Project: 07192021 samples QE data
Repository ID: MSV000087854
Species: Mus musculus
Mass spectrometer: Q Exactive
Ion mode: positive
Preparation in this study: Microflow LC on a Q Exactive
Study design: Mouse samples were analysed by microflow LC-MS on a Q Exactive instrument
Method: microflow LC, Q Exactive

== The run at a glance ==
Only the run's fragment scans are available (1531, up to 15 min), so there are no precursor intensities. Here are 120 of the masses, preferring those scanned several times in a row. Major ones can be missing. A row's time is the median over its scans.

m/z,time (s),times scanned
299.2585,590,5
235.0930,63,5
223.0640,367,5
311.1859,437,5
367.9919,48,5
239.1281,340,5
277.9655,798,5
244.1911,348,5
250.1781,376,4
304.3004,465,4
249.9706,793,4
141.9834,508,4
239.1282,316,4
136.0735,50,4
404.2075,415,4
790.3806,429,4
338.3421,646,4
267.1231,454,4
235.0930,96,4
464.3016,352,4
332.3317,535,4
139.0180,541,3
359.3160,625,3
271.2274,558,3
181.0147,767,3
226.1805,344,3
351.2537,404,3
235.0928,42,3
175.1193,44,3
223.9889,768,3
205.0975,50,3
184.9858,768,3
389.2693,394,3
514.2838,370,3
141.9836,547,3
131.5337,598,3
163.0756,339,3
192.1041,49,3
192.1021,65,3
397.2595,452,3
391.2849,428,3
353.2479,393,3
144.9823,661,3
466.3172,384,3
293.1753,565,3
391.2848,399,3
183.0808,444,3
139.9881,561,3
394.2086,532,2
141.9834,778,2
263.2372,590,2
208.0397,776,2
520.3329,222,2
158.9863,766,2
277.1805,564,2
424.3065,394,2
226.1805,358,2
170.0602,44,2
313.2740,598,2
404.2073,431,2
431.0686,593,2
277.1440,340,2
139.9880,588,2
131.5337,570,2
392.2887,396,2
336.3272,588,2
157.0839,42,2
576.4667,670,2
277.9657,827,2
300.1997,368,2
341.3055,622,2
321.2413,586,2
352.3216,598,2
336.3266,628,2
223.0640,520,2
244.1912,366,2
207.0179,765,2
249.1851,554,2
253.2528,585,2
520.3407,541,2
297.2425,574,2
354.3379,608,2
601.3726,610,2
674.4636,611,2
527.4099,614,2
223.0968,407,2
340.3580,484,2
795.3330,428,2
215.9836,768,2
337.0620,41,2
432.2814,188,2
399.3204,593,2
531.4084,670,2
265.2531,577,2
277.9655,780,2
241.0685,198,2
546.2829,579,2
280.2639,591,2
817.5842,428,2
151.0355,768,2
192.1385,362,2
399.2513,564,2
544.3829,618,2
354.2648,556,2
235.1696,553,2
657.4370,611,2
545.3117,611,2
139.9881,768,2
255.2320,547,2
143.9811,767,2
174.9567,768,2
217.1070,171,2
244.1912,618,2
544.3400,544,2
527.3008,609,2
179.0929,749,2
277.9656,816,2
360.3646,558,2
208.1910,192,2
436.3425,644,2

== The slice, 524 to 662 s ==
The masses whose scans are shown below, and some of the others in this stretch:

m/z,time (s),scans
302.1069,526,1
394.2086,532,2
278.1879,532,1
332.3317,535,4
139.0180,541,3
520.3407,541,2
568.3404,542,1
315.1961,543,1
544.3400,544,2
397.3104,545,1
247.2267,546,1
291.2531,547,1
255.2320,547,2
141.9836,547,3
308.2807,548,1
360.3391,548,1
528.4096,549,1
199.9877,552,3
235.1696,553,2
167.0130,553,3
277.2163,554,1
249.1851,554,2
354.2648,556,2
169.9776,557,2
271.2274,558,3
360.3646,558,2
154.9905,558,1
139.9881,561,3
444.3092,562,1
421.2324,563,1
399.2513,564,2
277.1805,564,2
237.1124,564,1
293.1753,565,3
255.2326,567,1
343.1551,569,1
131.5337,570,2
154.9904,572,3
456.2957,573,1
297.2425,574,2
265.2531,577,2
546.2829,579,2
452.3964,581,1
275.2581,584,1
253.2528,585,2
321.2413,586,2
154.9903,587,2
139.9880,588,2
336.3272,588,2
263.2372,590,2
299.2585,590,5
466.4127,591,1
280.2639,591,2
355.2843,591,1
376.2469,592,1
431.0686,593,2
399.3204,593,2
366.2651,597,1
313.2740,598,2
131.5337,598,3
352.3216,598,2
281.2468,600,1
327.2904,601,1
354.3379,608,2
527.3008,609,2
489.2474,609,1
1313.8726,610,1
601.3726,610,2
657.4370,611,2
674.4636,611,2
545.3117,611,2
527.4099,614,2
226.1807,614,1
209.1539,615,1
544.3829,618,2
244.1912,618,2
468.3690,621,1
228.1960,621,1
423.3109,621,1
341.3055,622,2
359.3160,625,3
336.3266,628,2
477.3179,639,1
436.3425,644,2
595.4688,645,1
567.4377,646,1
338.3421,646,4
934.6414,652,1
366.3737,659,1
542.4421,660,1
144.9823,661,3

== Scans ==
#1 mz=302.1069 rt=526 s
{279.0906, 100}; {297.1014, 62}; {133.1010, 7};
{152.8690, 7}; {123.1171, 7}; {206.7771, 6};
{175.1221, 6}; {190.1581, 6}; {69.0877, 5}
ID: By mass alone: 133.1010 C10H13+, 123.1171 C9H15+. No confident formula. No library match.

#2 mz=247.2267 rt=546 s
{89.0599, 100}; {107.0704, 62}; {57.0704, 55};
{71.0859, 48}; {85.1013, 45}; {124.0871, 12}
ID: Tentatively 2-(2-decoxyethoxy)ethanol, CCCCCCCCCCOCCOCCO or a related isomer (C14H30O3, [M+H]+). Estimated probability 0.69. Likely class: Organooxygen compounds.
Annotated peaks:
107.0704 C4H11O3+
85.1013 C6H13+
71.0859 C5H11+
57.0704 C4H9+

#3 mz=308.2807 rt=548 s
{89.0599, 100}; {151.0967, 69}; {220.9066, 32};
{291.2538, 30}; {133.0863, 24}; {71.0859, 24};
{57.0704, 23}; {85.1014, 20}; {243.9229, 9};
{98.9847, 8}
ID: Tentatively 2-[2-(2-decoxyethoxy)ethoxy]ethanol, CCCCCCCCCCOCCOCCOCCO or a related isomer (C16H34O4, [M+NH4]+). Estimated probability 0.64.
Annotated peaks:
291.2538 C16H35O4+ loss of NH3
151.0967 C6H15O4+
85.1014 C6H13+
71.0859 C5H11+
57.0704 C4H9+

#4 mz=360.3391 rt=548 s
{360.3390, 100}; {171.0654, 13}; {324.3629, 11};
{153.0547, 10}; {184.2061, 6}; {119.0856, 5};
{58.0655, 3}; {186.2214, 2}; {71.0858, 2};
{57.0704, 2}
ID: Mass differences fit HCl to 324.3629. By mass alone: 153.0547 C8H9O3+, 119.0856 C9H11+, 71.0858 C5H11+, 58.0655 C3H8N+, 57.0704 C4H9+. No confident formula. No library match.

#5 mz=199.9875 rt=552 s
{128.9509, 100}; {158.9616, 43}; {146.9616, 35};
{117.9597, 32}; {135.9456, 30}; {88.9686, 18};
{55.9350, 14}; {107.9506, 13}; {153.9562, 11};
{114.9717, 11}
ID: Likely inorganic or metal-containing ion. Estimated probability 0.80.

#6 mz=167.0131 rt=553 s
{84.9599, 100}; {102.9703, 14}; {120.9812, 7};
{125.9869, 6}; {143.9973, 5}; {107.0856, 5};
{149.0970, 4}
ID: Likely inorganic or metal-containing ion. Estimated probability 0.80.

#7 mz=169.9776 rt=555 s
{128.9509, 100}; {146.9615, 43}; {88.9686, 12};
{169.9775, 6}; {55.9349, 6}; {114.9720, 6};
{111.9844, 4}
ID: Likely inorganic or metal-containing ion. Estimated probability 0.80.

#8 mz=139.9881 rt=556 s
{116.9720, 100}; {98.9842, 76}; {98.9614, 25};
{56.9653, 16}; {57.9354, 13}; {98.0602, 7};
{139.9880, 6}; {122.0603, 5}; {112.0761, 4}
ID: Likely inorganic or metal-containing ion. Estimated probability 0.80.

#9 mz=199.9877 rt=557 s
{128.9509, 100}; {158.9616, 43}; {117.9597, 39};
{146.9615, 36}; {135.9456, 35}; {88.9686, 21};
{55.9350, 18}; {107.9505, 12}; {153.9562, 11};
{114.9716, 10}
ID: Likely inorganic or metal-containing ion. Estimated probability 0.80.

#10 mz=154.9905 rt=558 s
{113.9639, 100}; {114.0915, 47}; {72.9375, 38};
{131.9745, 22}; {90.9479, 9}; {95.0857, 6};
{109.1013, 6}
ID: Reads as iron adduct ion (FeC4H7N2O+). Estimated probability 0.96.

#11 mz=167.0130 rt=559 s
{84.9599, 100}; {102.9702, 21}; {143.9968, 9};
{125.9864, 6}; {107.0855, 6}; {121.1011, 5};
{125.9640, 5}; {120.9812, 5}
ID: Likely inorganic or metal-containing ion. Estimated probability 0.80.

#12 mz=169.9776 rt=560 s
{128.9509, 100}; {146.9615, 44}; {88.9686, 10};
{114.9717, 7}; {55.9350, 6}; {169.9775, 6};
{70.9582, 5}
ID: Likely inorganic or metal-containing ion. Estimated probability 0.80.

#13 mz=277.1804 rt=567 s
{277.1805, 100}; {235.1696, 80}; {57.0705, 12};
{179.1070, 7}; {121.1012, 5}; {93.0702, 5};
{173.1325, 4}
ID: C17H25O3+; most likely C17H24O3 as [M+H]+. No structure assigned. Estimated probability 0.71.
Chance of each structure for C17H24O3 [M+H]+:
(2,6-ditert-butyl-4-formylphenyl) acetate, CC(=O)Oc1c(C(C)(C)C)cc(C=O)cc1C(C)(C)C, p=0.37
(3,6-ditert-butyl-2-formylphenyl) acetate, CC(=O)Oc1c(C(C)(C)C)ccc(C(C)(C)C)c1C=O, p=0.05
(2,4-ditert-butyl-6-formylphenyl) acetate, CC(=O)Oc1c(C=O)cc(C(C)(C)C)cc1C(C)(C)C, p=0.04
something else, p=0.54
Annotated peaks:
277.1805 precursor
235.1696 C15H23O2+ loss of C2H2O
179.1070 C11H15O2+ loss of C6H10O
173.1325 C13H17+
121.1012 C9H13+
93.0702 C7H9+
57.0705 C4H9+

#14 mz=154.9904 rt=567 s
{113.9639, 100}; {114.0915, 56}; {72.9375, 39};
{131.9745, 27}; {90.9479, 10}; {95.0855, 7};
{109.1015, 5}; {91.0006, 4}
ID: Reads as iron adduct ion (FeC4H7N2O+). Estimated probability 0.96.

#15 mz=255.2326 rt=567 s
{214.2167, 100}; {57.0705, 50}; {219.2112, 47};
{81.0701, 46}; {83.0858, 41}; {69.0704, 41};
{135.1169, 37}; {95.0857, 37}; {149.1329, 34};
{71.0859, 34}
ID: Ion formula C16H31O2+; adduct and structure open. Estimated probability 1.00.
Annotated peaks:
219.2112 C16H27+ loss of 2 H2O
135.1169 C10H15+
95.0857 C7H11+
83.0858 C6H11+
81.0701 C6H9+
71.0859 C5H11+
69.0704 C5H9+
57.0705 C4H9+

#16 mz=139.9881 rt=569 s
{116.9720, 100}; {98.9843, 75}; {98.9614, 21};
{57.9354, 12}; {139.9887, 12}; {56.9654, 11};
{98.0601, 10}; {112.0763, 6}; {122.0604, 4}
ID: Likely inorganic or metal-containing ion. Estimated probability 0.80.

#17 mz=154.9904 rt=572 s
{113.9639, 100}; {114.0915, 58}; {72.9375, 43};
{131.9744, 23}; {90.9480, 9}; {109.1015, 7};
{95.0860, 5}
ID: Reads as iron adduct ion (FeC4H7N2O+). Estimated probability 0.96.

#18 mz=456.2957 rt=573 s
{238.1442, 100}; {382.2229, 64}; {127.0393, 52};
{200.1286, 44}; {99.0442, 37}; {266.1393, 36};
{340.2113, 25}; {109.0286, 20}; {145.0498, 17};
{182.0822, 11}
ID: Ion formula probably C24H42NO7+. Estimated probability 0.77.
Annotated peaks:
382.2229 C20H32NO6+ loss of C4H10O
340.2113 C18H30NO5+
266.1393 C14H20NO4+
238.1442 C13H20NO3+
200.1286 C10H18NO3+
182.0822 C9H12NO3+
145.0498 C6H9O4+
127.0393 C6H7O3+
109.0286 C6H5O2+
99.0442 C5H7O2+

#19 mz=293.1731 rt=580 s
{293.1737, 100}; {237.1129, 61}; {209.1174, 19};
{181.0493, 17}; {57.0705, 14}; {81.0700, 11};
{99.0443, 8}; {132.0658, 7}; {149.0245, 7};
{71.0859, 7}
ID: By mass alone: 99.0443 C5H7O2+, 81.0700 C6H9+, 71.0859 C5H11+, 57.0705 C4H9+. No confident formula. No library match.

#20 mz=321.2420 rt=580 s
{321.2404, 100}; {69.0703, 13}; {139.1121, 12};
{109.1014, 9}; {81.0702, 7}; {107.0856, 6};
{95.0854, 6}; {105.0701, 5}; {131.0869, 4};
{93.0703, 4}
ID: By mass alone: 139.1121 C9H15O+, 109.1014 C8H13+, 107.0856 C8H11+, 105.0701 C8H9+, 95.0854 C7H11+, 93.0703 C7H9+, 81.0702 C6H9+, 69.0703 C5H9+. Candidate ion formulas, none certain: C20H33O3+, score 0.27. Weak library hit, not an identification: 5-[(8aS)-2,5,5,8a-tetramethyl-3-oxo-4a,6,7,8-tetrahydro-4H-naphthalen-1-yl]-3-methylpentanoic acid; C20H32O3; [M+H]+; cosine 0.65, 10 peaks.

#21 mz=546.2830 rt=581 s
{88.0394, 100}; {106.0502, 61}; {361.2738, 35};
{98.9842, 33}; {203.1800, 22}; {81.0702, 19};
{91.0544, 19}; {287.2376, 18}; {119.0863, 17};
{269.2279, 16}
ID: A weak lead: LPS 20:4, C26H44NO9P, [M+H]+. Estimated probability 0.57.
Annotated peaks:
361.2738 C23H37O3+
287.2376 C20H31O+
203.1800 C15H23+
119.0863 C9H11+
106.0502 C3H8NO3+
98.9842 H4O4P+
91.0544 C7H7+
88.0394 C3H6NO2+
81.0702 C6H9+

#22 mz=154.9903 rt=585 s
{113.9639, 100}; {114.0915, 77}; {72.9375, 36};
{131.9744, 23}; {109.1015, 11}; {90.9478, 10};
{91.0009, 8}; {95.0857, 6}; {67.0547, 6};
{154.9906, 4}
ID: Reads as iron adduct ion (FeC4H7N2O+). Estimated probability 0.96.

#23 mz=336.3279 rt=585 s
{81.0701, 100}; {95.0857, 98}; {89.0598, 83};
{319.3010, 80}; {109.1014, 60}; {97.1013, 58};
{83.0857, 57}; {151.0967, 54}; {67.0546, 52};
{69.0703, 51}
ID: Ion formula probably C22H42NO+. Estimated probability 0.87.
Annotated peaks:
319.3010 C22H39O+ loss of NH3
109.1014 C8H13+
97.1013 C7H13+
95.0857 C7H11+
83.0857 C6H11+
81.0701 C6H9+
69.0703 C5H9+
67.0546 C5H7+

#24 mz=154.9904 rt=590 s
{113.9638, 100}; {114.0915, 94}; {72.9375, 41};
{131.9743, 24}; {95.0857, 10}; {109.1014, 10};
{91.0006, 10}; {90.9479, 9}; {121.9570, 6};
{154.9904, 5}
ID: Reads as iron adduct ion (FeC4H7N2O+). Estimated probability 0.96.

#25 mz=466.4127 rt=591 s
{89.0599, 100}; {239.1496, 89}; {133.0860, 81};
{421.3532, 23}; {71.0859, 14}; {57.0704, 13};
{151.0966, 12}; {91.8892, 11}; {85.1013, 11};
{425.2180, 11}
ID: C25H56NO6+; most likely C25H52O6 as [M+NH4]+. No structure assigned. Estimated probability 0.85.
Chance of each structure for C25H52O6 [M+NH4]+:
CCCCCCCCCCCCCCCOCCOCCOCCOCCOCCO, p=0.29
CCCCCCCCCCCCCC(C)OCCOCCOCCOCCOCCO (in silico), p=0.06
something else, p=0.65
Annotated peaks:
421.3532 C23H49O6+ loss of C2H7N
239.1496 C10H23O6+
151.0966 C6H15O4+
85.1013 C6H13+
71.0859 C5H11+
57.0704 C4H9+

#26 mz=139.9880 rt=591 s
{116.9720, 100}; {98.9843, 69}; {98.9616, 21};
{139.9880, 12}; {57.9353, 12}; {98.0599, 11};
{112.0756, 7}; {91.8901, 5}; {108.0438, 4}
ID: Likely inorganic or metal-containing ion. Estimated probability 0.80.

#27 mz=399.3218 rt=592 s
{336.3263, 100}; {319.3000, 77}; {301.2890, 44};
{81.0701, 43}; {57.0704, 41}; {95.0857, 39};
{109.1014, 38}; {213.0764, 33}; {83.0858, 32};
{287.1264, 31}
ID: Ion formula probably C22H43N2O4+. The call may need more than this one scan.

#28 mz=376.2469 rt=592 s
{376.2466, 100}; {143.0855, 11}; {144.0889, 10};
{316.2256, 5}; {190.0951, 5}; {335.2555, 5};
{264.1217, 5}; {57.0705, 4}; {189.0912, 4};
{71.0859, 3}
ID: C20H35NNaO4+; most likely C20H35NO4 as [M+Na]+. No structure assigned. Another ion of the same compound would help confirm this. Estimated probability 0.73.
Annotated peaks:
376.2466 precursor
316.2256 C18H31NNaO2+ loss of C2H4O2
264.1217 C12H19NNaO4+
189.0912 C12H13O2+
143.0855 C11H11+
71.0859 C5H11+
57.0705 C4H9+

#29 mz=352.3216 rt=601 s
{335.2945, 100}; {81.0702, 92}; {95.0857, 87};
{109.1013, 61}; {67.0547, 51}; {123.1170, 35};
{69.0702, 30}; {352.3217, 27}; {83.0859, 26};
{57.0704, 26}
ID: A weak lead: FA 22:3, C22H38O2, [M+NH4]+. Estimated probability 0.51.
Annotated peaks:
352.3217 precursor
335.2945 C22H39O2+ loss of NH3
123.1170 C9H15+
109.1013 C8H13+
95.0857 C7H11+
83.0859 C6H11+
81.0702 C6H9+
69.0702 C5H9+
67.0547 C5H7+
57.0704 C4H9+

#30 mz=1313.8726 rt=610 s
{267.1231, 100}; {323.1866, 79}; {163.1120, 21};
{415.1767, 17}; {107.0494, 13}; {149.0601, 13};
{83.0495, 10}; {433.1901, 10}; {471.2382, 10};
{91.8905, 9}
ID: By mass alone: 163.1120 C11H15O+, 107.0494 C7H7O+, 83.0495 C5H7O+. No confident formula. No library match.

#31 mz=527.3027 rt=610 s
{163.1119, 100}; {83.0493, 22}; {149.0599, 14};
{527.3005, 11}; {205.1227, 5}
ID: By mass alone: 163.1119 C11H15O+, 83.0493 C5H7O+. Candidate ion formulas, none certain: C28H47O7S+, score 0.17; C31H43O7+, score 0.09; C32H39N4O3+, score 0.08. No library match.

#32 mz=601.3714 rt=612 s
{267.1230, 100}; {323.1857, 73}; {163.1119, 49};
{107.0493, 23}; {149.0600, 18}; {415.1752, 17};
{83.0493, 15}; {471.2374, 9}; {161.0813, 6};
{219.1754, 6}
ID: Ion formula probably C35H53O8+. Estimated probability 0.63.
Chance of each structure for C35H52O8 [M+H]+:
CC(C)(C)c1cc(CCC(=O)OCC(CO)(CO)COC(=O)CCc2cc(C(C)(C)C)c(O)c(C(C)(C)C)c2)ccc1O (in silico), p=0.16
something else, p=0.84
Annotated peaks:
471.2374 C27H35O7+
415.1752 C23H27O7+
323.1857 C18H27O5+
267.1230 C14H19O5+
219.1754 C15H23O+
163.1119 C11H15O+
161.0813 C7H13O4+
149.0600 C9H9O2+
107.0493 C7H7O+
83.0493 C5H7O+

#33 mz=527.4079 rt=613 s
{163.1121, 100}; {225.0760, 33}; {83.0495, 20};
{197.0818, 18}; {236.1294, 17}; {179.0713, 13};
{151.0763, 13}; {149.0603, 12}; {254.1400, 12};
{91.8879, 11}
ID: By mass alone: 163.1121 C11H15O+, 83.0495 C5H7O+. No confident formula. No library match.

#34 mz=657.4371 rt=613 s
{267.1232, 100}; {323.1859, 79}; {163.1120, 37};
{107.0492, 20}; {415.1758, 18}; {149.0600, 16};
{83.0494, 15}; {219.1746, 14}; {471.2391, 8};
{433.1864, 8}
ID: [M+H]+ of C39H60O8; best candidate, uncertain: CC(C)(C)c1cc(CCC(=O)OCC(CO)(CO)COC(=O)CCc2cc(C(C)(C)C)c(O)c(C(C)(C)C)c2)cc(C(C)(C)C)c1O. Estimated probability 0.62.
Chance of each structure for C39H60O8 [M+H]+:
CC(C)(C)c1cc(CCC(=O)OCC(CO)(CO)COC(=O)CCc2cc(C(C)(C)C)c(O)c(C(C)(C)C)c2)cc(C(C)(C)C)c1O, p=0.62
CC(C)(C)c1cc(CCC(=O)OCC(C)(COC(=O)CCc2cc(C(C)(C)C)c(O)c(C(C)(C)C)c2)C(O)O)cc(C(C)(C)C)c1O, p=0.07
something else, p=0.31
Annotated peaks:
471.2391 C27H35O7+
433.1864 C23H29O8+
415.1758 C23H27O7+
323.1859 C18H27O5+
267.1232 C14H19O5+
219.1746 C15H23O+
163.1120 C11H15O+
149.0600 C9H9O2+
107.0492 C7H7O+
83.0494 C5H7O+

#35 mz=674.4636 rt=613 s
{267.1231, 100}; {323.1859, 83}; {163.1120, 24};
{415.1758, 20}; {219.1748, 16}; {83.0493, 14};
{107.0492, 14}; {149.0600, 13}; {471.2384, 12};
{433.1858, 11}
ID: Appears at about the same time as scan 34, and together they fit one molecule, C39H60O8, as [M+H]+ there and [M+NH4]+ here. Likely CC(C)(C)c1cc(CCC(=O)OCC(CO)(CO)COC(=O)CCc2cc(C(C)(C)C)c(O)c(C(C)(C)C)c2)cc(C(C)(C)C)c1O (C39H60O8, [M+NH4]+). Estimated probability 0.77. Likely class: Benzene and substituted derivatives.
Chance of each structure for C39H60O8 [M+NH4]+:
CC(C)(C)c1cc(CCC(=O)OCC(CO)(CO)COC(=O)CCc2cc(C(C)(C)C)c(O)c(C(C)(C)C)c2)cc(C(C)(C)C)c1O, p=0.77
something else, p=0.23
Annotated peaks:
433.1858 C23H29O8+
323.1859 C18H27O5+
267.1231 C14H19O5+
219.1748 C15H23O+ (*Cc1cc(C(C)(C)C)c(O)c(C(C)(C)C)c1)
163.1120 C11H15O+
149.0600 C9H9O2+
107.0492 C7H7O+ hydroxybenzyl
83.0493 C5H7O+

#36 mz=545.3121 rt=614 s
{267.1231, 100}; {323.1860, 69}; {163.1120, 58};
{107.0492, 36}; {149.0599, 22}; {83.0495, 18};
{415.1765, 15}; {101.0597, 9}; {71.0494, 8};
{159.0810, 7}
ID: Likely CC(C)(C)c1cc(CCC(=O)OCC(CO)(CO)COC(=O)CCc2ccc(O)c(C(C)(C)C)c2)ccc1O (C31H44O8, [M+H]+). Estimated probability 0.72.
Chance of each structure for C31H44O8 [M+H]+:
CC(C)(C)c1cc(CCC(=O)OCC(CO)(CO)COC(=O)CCc2ccc(O)c(C(C)(C)C)c2)ccc1O, p=0.72
something else, p=0.28
Annotated peaks:
415.1765 C23H27O7+
323.1860 C18H27O5+ (*CC(CO)(CO)COC(=O)CCc1ccc(O)c(C(C)(C)C)c1)
267.1231 C14H19O5+
163.1120 C11H15O+ (*Cc1ccc(O)c(C(C)(C)C)c1)
159.0810 C11H11O+
149.0599 C9H9O2+
107.0492 C7H7O+ hydroxybenzyl
101.0597 C5H9O2+
83.0495 C5H7O+
71.0494 C4H7O+

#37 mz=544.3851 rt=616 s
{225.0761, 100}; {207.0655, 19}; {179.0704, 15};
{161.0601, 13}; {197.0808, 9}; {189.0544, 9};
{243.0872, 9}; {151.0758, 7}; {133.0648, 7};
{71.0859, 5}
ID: By mass alone: 151.0758 C9H11O2+, 71.0859 C5H11+. No confident formula. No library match.

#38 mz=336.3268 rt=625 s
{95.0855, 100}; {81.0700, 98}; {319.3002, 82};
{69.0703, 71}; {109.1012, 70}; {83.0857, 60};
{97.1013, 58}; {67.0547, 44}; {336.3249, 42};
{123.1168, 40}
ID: A weak lead: FA 22:2 amide, C22H41NO, [M+H]+. Estimated probability 0.61.
Annotated peaks:
336.3249 precursor
319.3002 C22H39O+ loss of NH3
123.1168 C9H15+
109.1012 C8H13+
97.1013 C7H13+
95.0855 C7H11+
83.0857 C6H11+
81.0700 C6H9+
69.0703 C5H9+
67.0547 C5H7+

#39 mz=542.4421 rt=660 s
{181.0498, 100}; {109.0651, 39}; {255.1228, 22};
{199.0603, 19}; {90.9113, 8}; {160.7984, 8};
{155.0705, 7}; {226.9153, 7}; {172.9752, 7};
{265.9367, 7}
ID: By mass alone: 155.0705 C8H11O3+, 109.0651 C7H9O+. No confident formula. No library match.

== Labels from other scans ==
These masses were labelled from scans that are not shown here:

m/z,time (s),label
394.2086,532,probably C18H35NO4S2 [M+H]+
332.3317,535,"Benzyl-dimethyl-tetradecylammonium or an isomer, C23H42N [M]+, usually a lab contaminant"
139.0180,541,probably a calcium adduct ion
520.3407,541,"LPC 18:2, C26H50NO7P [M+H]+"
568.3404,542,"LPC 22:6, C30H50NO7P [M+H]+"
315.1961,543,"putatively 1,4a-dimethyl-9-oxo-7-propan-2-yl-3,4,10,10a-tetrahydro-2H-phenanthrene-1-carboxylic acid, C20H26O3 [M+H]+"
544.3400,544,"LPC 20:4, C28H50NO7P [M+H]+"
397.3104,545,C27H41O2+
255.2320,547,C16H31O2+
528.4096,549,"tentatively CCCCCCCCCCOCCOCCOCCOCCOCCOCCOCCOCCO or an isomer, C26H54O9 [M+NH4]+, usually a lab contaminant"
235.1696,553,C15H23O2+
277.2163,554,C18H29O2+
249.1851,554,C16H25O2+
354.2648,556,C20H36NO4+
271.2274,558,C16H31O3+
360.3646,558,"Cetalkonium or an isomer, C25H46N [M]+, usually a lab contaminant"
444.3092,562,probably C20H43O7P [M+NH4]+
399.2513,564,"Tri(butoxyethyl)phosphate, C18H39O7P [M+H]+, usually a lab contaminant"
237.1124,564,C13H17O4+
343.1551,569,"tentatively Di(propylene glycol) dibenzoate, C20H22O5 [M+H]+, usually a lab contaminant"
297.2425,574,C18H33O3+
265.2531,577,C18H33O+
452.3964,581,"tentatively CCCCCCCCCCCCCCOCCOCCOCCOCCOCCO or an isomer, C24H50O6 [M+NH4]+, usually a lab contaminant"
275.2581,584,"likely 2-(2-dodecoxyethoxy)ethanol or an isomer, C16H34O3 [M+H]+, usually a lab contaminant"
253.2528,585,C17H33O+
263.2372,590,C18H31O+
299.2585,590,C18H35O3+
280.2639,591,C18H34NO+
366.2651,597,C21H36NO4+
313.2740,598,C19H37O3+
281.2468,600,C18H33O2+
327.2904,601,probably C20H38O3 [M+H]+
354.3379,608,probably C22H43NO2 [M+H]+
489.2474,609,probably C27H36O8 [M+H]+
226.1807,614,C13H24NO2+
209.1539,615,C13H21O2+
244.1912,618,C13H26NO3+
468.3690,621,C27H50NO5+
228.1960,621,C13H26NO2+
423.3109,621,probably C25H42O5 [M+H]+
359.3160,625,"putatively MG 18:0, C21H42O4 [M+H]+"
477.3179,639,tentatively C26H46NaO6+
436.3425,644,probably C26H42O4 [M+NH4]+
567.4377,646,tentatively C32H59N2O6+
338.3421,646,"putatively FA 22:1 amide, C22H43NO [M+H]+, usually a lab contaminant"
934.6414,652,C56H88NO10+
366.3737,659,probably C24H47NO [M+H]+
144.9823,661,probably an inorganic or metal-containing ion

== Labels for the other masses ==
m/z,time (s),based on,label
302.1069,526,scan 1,unknown
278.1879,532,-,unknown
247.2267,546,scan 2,"tentatively 2-(2-decoxyethoxy)ethanol or an isomer, C14H30O3 [M+H]+, usually a lab contaminant"
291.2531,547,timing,"probably [M+H]+ of the molecule that gives 308.2807 (tentatively 2-[2-(2-decoxyethoxy)ethoxy]ethanol or an isomer), usually a lab contaminant"
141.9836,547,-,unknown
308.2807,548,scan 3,"tentatively 2-[2-(2-decoxyethoxy)ethoxy]ethanol or an isomer, C16H34O4 [M+NH4]+, usually a lab contaminant"
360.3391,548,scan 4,unknown
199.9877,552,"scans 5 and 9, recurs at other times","probably an inorganic or metal-containing ion (perhaps background, or a peak's tail)"
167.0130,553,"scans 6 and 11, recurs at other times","probably an inorganic or metal-containing ion (perhaps background, or a peak's tail)"
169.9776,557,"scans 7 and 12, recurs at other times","probably an inorganic or metal-containing ion (perhaps background, or a peak's tail)"
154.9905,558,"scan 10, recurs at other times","probably an iron adduct ion (perhaps background, or a peak's tail)"
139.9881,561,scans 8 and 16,probably an inorganic or metal-containing ion
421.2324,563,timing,"probably [M+Na]+ of the molecule that gives 399.2513 (Tri(butoxyethyl)phosphate), usually a lab contaminant"
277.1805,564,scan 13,probably C17H24O3 [M+H]+
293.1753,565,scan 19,unknown
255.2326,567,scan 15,C16H31O2+
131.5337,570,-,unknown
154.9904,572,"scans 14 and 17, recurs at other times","probably an iron adduct ion (perhaps background, or a peak's tail)"
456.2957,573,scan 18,tentatively C24H42NO7+
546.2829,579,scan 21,"tentatively LPS 20:4, C26H44NO9P [M+H]+"
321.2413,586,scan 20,unknown
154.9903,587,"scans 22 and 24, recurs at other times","probably an iron adduct ion (perhaps background, or a peak's tail)"
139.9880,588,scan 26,probably an inorganic or metal-containing ion
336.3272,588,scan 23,tentatively C22H42NO+
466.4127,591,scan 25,probably C25H52O6 [M+NH4]+
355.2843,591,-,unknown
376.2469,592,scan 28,probably C20H35NO4 [M+Na]+
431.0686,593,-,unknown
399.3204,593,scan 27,tentatively C22H43N2O4+
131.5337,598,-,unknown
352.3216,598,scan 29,"tentatively FA 22:3, C22H38O2 [M+NH4]+"
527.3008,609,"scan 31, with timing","probably [M+H-H2O]+ of the molecule that gives 545.3117 (C31H44O8), usually a lab contaminant"
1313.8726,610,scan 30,unknown
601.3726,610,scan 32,tentatively C35H53O8+
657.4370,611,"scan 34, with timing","probably [M+H]+ of the molecule that gives 674.4636 (C39H60O8), usually a lab contaminant"
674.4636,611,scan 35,"likely CC(C)(C)c1cc(CCC(=O)OCC(CO)(CO)COC(=O)CCc2cc(C(C)(C)C)c(O)c(C(C)(C)C)c2)cc(C(C)(C)C)c1O, C39H60O8 [M+NH4]+, usually a lab contaminant"
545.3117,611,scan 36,"likely CC(C)(C)c1cc(CCC(=O)OCC(CO)(CO)COC(=O)CCc2ccc(O)c(C(C)(C)C)c2)ccc1O, C31H44O8 [M+H]+, usually a lab contaminant"
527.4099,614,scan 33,unknown
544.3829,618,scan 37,unknown
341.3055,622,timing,probably [M+H-H2O]+ of the molecule that gives 359.3160 (putatively MG 18:0)
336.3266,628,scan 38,"tentatively FA 22:2 amide, C22H41NO [M+H]+, usually a lab contaminant"
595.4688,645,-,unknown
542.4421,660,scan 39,unknown

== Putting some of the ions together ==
- At 548 s, 2 masses probably come from one molecule, tentatively 2-[2-(2-decoxyethoxy)ethoxy]ethanol or an isomer (C16H34O4), usually a lab contaminant: 308.2807 [M+NH4]+ and 291.2531 [M+H]+.
- At 564 s, 2 masses probably come from one molecule, Tri(butoxyethyl)phosphate (C18H39O7P), usually a lab contaminant: 399.2513 [M+H]+ and 421.2324 [M+Na]+.
- At 611 s, 2 masses probably come from one molecule, likely CC(C)(C)c1cc(CCC(=O)OCC(CO)(CO)COC(=O)CCc2cc(C(C)(C)C)c(O)c(C(C)(C)C)c2)cc(C(C)(C)C)c1O (C39H60O8), usually a lab contaminant: 674.4636 [M+NH4]+ and 657.4370 [M+H]+.
- At 611 s, 2 masses probably come from one molecule, likely CC(C)(C)c1cc(CCC(=O)OCC(CO)(CO)COC(=O)CCc2ccc(O)c(C(C)(C)C)c2)ccc1O (C31H44O8), usually a lab contaminant: 545.3117 [M+H]+ and 527.3008 [M+H-H2O]+.
- At 625 s, 2 masses probably come from one molecule, putatively MG 18:0 (C21H42O4): 359.3160 [M+H]+ and 341.3055 [M+H-H2O]+.